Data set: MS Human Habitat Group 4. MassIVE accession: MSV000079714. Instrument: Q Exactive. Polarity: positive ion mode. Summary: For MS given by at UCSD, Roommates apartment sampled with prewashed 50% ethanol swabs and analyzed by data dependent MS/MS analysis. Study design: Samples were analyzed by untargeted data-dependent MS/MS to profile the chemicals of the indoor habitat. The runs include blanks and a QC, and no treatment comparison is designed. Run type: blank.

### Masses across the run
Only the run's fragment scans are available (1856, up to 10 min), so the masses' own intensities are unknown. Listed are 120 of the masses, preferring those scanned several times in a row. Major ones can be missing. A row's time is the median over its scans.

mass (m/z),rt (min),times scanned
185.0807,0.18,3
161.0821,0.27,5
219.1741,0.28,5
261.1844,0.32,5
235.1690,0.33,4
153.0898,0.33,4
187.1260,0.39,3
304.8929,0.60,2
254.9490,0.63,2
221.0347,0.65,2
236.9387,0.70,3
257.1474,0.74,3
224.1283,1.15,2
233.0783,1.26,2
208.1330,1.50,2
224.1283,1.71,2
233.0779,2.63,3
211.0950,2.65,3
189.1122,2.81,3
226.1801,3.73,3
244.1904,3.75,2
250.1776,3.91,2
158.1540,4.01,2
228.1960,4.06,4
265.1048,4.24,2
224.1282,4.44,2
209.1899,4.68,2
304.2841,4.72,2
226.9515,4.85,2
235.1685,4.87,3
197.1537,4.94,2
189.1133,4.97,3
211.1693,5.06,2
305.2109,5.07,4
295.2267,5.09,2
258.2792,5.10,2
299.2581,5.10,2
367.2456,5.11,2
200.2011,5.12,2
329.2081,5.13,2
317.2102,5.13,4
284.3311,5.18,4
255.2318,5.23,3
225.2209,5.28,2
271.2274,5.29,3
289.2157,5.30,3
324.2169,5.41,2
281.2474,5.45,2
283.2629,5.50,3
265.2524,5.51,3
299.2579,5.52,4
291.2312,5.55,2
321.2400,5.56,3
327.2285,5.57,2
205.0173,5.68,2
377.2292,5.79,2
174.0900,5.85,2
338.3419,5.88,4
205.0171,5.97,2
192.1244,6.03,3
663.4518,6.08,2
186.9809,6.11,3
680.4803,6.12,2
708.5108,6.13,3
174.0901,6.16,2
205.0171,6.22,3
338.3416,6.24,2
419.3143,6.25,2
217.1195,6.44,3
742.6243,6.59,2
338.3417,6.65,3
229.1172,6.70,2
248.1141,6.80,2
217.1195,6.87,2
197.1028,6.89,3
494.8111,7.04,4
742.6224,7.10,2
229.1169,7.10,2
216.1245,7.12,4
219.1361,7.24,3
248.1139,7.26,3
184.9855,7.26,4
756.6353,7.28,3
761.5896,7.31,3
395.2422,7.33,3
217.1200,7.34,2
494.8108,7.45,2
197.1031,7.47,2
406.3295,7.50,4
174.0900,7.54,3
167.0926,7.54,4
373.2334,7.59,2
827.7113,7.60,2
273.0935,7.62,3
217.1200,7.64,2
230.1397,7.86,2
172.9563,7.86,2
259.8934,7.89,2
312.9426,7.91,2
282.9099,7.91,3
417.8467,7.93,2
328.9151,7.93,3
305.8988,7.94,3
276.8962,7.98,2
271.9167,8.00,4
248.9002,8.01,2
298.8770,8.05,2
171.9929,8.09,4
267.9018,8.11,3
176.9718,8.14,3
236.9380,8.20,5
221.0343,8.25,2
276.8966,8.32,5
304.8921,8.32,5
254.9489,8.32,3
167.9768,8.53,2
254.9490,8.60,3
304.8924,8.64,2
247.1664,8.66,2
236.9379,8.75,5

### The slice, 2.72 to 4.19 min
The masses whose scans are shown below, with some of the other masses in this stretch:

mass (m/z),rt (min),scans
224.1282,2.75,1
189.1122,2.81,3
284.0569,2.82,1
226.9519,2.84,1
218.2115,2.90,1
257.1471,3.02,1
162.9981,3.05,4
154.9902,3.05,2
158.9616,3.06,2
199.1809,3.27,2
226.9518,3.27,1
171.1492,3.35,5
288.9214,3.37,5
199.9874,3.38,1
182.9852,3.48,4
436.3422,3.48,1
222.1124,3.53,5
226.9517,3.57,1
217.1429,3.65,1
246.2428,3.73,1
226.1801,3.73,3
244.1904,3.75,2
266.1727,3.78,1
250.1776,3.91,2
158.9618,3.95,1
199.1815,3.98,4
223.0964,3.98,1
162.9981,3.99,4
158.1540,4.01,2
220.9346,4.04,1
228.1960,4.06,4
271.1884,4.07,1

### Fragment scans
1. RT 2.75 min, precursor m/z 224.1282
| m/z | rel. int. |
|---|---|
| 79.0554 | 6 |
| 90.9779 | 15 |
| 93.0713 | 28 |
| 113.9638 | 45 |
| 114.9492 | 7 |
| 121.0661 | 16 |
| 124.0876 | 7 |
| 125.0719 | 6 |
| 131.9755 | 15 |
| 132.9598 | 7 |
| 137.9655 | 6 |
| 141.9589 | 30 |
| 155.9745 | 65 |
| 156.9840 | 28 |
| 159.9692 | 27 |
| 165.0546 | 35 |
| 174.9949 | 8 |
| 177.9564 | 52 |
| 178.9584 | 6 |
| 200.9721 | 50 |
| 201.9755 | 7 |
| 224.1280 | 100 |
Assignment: Best ion formula, uncertain: C12H18NO3+. The call may need more than this one scan. Some main peaks are unassigned, so the spectrum may be mixed.

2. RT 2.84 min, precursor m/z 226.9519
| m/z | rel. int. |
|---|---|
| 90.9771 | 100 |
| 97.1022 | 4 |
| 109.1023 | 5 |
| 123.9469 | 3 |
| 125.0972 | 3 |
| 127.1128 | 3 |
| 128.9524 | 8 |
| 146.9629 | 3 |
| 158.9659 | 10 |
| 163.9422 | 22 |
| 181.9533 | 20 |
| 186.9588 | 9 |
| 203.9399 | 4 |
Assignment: Likely salt cluster ion. Estimated probability 0.80.

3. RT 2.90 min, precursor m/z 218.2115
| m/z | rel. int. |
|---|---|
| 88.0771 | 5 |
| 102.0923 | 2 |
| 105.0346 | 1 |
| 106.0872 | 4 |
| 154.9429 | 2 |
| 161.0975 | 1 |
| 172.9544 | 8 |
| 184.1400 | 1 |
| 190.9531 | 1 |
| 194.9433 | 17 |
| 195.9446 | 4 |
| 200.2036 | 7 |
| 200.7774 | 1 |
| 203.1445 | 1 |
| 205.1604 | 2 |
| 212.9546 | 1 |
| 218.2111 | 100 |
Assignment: Ion formula C12H28NO2+; adduct and structure open.

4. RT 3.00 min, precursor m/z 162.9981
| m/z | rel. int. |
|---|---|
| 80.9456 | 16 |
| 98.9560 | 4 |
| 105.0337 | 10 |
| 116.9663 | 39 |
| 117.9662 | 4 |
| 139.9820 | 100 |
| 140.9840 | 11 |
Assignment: Likely inorganic or metal-containing ion. Estimated probability 0.80.

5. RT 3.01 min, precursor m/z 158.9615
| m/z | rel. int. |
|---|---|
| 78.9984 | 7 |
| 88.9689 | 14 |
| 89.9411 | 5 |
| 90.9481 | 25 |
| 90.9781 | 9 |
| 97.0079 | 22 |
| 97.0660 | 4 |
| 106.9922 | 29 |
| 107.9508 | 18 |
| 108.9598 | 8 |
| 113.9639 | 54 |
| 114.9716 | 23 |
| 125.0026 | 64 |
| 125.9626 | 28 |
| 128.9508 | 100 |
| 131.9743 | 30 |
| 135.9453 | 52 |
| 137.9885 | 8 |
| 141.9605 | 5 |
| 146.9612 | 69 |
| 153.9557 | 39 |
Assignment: Likely salt cluster ion. Estimated probability 0.80.

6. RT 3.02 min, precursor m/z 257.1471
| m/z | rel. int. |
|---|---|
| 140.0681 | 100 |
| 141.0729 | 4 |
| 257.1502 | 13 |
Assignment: Best ion formula, uncertain: C10H22N2NaO4+. Estimated probability 0.68.
Peaks:
257.1502 = C10H22N2NaO4+ (precursor)
140.0681 = C5H11NNaO2+ (loss of C5H11NO2)

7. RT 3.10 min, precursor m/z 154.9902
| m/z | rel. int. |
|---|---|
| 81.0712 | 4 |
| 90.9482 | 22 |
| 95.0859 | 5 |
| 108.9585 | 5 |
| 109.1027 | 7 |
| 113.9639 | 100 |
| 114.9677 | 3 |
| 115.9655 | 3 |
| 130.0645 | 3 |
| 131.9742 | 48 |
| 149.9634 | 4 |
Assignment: Reads as iron adduct ion (FeC4H7N2O+). Estimated probability 0.92.

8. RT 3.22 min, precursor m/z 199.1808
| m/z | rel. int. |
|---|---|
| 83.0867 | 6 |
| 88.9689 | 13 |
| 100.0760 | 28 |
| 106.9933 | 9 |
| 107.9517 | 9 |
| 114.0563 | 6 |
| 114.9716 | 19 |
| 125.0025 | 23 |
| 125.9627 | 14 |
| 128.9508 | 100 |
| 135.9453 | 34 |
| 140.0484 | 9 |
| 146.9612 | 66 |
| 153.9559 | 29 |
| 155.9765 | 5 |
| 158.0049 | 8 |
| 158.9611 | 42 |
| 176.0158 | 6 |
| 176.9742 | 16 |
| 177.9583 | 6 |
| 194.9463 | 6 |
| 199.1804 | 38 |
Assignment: Best ion formula, uncertain: C11H23N2O+. The call may need more than this one scan. Some main peaks are unassigned, so the spectrum may be mixed.

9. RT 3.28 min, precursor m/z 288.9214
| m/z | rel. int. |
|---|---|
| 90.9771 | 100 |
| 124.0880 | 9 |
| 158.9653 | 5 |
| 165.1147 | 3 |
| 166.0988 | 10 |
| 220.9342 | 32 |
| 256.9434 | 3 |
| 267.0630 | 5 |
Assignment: Likely inorganic or metal-containing ion. Estimated probability 0.80.

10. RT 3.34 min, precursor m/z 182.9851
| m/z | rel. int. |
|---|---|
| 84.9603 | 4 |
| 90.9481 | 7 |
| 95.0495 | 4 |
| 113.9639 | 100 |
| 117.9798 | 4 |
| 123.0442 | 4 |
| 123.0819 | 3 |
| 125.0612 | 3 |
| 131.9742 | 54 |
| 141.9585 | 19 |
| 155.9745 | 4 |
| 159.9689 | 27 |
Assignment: Likely inorganic or metal-containing ion. Estimated probability 0.80.

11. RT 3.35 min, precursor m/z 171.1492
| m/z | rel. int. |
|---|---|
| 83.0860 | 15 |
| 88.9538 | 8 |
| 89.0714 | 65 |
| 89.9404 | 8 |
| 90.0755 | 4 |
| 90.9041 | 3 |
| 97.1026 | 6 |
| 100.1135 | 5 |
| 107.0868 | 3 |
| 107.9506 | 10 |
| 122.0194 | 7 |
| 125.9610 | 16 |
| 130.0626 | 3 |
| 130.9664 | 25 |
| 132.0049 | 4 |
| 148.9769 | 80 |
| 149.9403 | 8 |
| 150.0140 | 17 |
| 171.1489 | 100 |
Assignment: Best ion formula, uncertain: C9H19N2O+. The call may need more than this one scan.

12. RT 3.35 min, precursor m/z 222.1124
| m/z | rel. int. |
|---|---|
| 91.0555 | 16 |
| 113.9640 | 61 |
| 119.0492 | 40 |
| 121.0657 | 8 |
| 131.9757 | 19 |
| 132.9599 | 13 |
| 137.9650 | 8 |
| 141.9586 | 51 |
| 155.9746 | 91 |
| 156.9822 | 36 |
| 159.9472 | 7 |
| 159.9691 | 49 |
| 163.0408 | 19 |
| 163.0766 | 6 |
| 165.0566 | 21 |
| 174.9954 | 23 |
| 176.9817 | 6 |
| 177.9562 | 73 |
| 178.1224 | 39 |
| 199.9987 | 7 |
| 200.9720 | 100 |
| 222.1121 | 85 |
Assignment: Ion formula C12H16NO3+; adduct and structure open. This scan alone may not settle the call. Some main peaks are unassigned, so the spectrum may be mixed.

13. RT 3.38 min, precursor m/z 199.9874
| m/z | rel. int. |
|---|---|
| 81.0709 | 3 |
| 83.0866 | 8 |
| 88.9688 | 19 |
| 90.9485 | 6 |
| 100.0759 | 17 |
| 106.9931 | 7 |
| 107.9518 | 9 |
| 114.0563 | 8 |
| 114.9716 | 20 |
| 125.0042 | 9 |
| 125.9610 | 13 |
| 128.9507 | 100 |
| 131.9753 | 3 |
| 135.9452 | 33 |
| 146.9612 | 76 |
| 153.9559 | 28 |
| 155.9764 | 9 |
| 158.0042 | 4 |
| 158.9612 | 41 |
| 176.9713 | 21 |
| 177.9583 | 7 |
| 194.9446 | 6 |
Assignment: Likely inorganic or metal-containing ion. Estimated probability 0.80.

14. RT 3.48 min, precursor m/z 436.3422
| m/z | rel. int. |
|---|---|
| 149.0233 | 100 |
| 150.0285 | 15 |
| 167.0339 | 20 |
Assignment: Likely formula C26H42O4 ([M+NH4]+, ion C26H46NO4+). Estimated probability 0.84. Class: Benzene and substituted derivatives.
Peaks:
167.0339 = C8H7O4+
149.0233 = C8H5O3+
Possible structures for C26H42O4 [M+NH4]+ (probability):
0.10 Dinonyl phthalate, CCCCCCCCCOC(=O)c1ccccc1C(=O)OCCCCCCCCC
0.03 dinonan-2-yl benzene-1,3-dicarboxylate, CCCCCCCC(C)OC(=O)c1cccc(C(=O)OC(C)CCCCCCC)c1
0.03 Di(2,6-dimethyl-4-heptyl) phthalate, CC(C)CC(CC(C)C)OC(=O)c1ccccc1C(=O)OC(CC(C)C)CC(C)C
0.84 other

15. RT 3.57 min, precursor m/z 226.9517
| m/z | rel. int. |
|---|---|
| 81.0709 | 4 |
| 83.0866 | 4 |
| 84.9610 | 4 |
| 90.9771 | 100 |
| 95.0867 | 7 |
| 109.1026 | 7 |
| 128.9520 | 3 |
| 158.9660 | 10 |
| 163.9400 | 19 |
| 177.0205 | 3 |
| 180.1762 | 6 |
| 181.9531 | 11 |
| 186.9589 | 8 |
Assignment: Likely salt cluster ion. Estimated probability 0.80.

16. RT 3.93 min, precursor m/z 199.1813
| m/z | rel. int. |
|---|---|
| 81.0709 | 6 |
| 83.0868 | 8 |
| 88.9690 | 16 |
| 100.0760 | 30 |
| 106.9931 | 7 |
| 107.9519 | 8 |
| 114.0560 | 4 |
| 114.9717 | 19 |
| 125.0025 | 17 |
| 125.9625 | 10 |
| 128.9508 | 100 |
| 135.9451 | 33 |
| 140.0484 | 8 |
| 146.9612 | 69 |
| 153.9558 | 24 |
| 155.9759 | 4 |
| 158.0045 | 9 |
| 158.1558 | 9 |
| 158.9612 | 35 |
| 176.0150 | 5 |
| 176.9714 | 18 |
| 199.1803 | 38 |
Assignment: Best ion formula, uncertain: C11H23N2O+. The call may need more than this one scan. Some main peaks are unassigned, so the spectrum may be mixed.

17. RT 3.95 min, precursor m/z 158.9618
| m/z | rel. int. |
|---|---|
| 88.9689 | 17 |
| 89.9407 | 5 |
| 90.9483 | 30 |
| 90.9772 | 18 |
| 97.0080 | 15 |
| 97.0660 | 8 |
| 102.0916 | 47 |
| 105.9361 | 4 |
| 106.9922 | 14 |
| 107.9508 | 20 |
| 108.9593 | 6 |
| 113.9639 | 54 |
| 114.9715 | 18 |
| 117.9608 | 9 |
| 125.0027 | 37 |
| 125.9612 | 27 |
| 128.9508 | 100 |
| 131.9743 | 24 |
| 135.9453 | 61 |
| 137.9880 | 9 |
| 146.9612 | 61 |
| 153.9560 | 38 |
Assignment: Likely salt cluster ion. Estimated probability 0.80.

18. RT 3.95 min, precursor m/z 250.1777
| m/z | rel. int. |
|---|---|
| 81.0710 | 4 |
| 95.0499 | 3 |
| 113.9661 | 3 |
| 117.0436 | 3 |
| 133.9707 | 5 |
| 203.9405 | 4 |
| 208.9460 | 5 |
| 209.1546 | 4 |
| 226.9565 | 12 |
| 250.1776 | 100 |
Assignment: Ion formula C13H25NNaO2+; adduct and structure open. This ion alone may not settle the call.

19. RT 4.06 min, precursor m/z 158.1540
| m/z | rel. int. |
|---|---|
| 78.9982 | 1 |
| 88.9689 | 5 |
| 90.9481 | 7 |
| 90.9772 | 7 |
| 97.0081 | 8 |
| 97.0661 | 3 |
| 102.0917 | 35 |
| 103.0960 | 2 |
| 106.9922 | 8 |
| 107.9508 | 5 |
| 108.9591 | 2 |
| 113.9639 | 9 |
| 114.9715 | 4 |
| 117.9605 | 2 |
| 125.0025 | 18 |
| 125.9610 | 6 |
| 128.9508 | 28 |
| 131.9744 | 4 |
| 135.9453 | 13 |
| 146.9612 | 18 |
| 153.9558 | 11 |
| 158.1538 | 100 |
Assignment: Best ion formula, uncertain: C9H20NO+.

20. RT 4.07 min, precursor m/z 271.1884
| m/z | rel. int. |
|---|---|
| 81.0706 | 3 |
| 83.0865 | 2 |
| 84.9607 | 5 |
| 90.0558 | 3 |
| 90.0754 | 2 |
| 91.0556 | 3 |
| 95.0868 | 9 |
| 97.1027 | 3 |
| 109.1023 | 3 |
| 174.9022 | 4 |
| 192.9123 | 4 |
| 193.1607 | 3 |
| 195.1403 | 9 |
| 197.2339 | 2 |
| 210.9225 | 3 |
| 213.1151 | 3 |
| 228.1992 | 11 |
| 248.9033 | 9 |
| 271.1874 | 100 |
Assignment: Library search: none. No formula scored well.

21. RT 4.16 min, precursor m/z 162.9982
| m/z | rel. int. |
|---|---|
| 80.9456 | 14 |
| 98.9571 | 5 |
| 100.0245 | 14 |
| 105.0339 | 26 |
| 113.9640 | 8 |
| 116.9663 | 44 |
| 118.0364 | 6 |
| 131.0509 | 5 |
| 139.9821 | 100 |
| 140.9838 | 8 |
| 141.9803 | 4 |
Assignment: Likely inorganic or metal-containing ion. Estimated probability 0.80.

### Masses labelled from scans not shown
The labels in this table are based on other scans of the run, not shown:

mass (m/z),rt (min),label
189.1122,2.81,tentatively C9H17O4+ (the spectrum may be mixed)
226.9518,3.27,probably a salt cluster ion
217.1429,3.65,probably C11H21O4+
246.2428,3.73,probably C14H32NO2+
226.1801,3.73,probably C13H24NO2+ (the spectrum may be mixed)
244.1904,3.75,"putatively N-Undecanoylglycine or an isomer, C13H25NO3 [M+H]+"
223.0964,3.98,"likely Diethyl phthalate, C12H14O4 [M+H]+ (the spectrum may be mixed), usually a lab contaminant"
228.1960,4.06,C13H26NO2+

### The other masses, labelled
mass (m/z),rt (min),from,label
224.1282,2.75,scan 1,tentatively C12H18NO3+ (the spectrum may be mixed)
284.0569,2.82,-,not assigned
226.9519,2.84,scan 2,probably a salt cluster ion
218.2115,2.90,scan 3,probably C12H28NO2+
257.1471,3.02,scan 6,tentatively C10H22N2NaO4+
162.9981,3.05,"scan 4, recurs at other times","probably an inorganic or metal-containing ion (perhaps background, or a peak's tail)"
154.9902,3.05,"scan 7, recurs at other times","probably an iron adduct ion (perhaps background, or a peak's tail)"
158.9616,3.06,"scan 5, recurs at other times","probably a salt cluster ion (perhaps background, or a peak's tail)"
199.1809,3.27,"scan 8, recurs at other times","tentatively C11H23N2O+ (the spectrum may be mixed) (perhaps background, or a peak's tail)"
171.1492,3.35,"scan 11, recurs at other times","tentatively C9H19N2O+ (perhaps background, or a peak's tail)"
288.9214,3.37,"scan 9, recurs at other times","probably an inorganic or metal-containing ion (perhaps background, or a peak's tail)"
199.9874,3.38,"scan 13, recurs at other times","probably an inorganic or metal-containing ion (perhaps background, or a peak's tail)"
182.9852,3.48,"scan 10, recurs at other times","probably an inorganic or metal-containing ion (perhaps background, or a peak's tail)"
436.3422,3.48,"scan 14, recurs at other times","probably C26H42O4 [M+NH4]+ (perhaps background, or a peak's tail)"
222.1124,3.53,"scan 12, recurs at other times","probably C12H16NO3+ (the spectrum may be mixed) (perhaps background, or a peak's tail)"
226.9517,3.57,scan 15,probably a salt cluster ion
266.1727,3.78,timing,probably [M+Na]+ of the molecule that gives 244.1904 (putatively N-Undecanoylglycine or an isomer)
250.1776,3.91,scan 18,probably C13H25NNaO2+
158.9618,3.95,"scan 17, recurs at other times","probably a salt cluster ion (perhaps background, or a peak's tail)"
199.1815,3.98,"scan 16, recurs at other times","tentatively C11H23N2O+ (the spectrum may be mixed) (perhaps background, or a peak's tail)"
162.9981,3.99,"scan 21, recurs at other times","probably an inorganic or metal-containing ion (perhaps background, or a peak's tail)"
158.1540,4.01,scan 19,tentatively C9H20NO+
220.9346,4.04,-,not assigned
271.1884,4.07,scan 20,not assigned

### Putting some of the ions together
- At 3.75 min, 2 masses probably come from one molecule, putatively N-Undecanoylglycine or an isomer (C13H25NO3): 244.1904 [M+H]+ and 266.1727 [M+Na]+.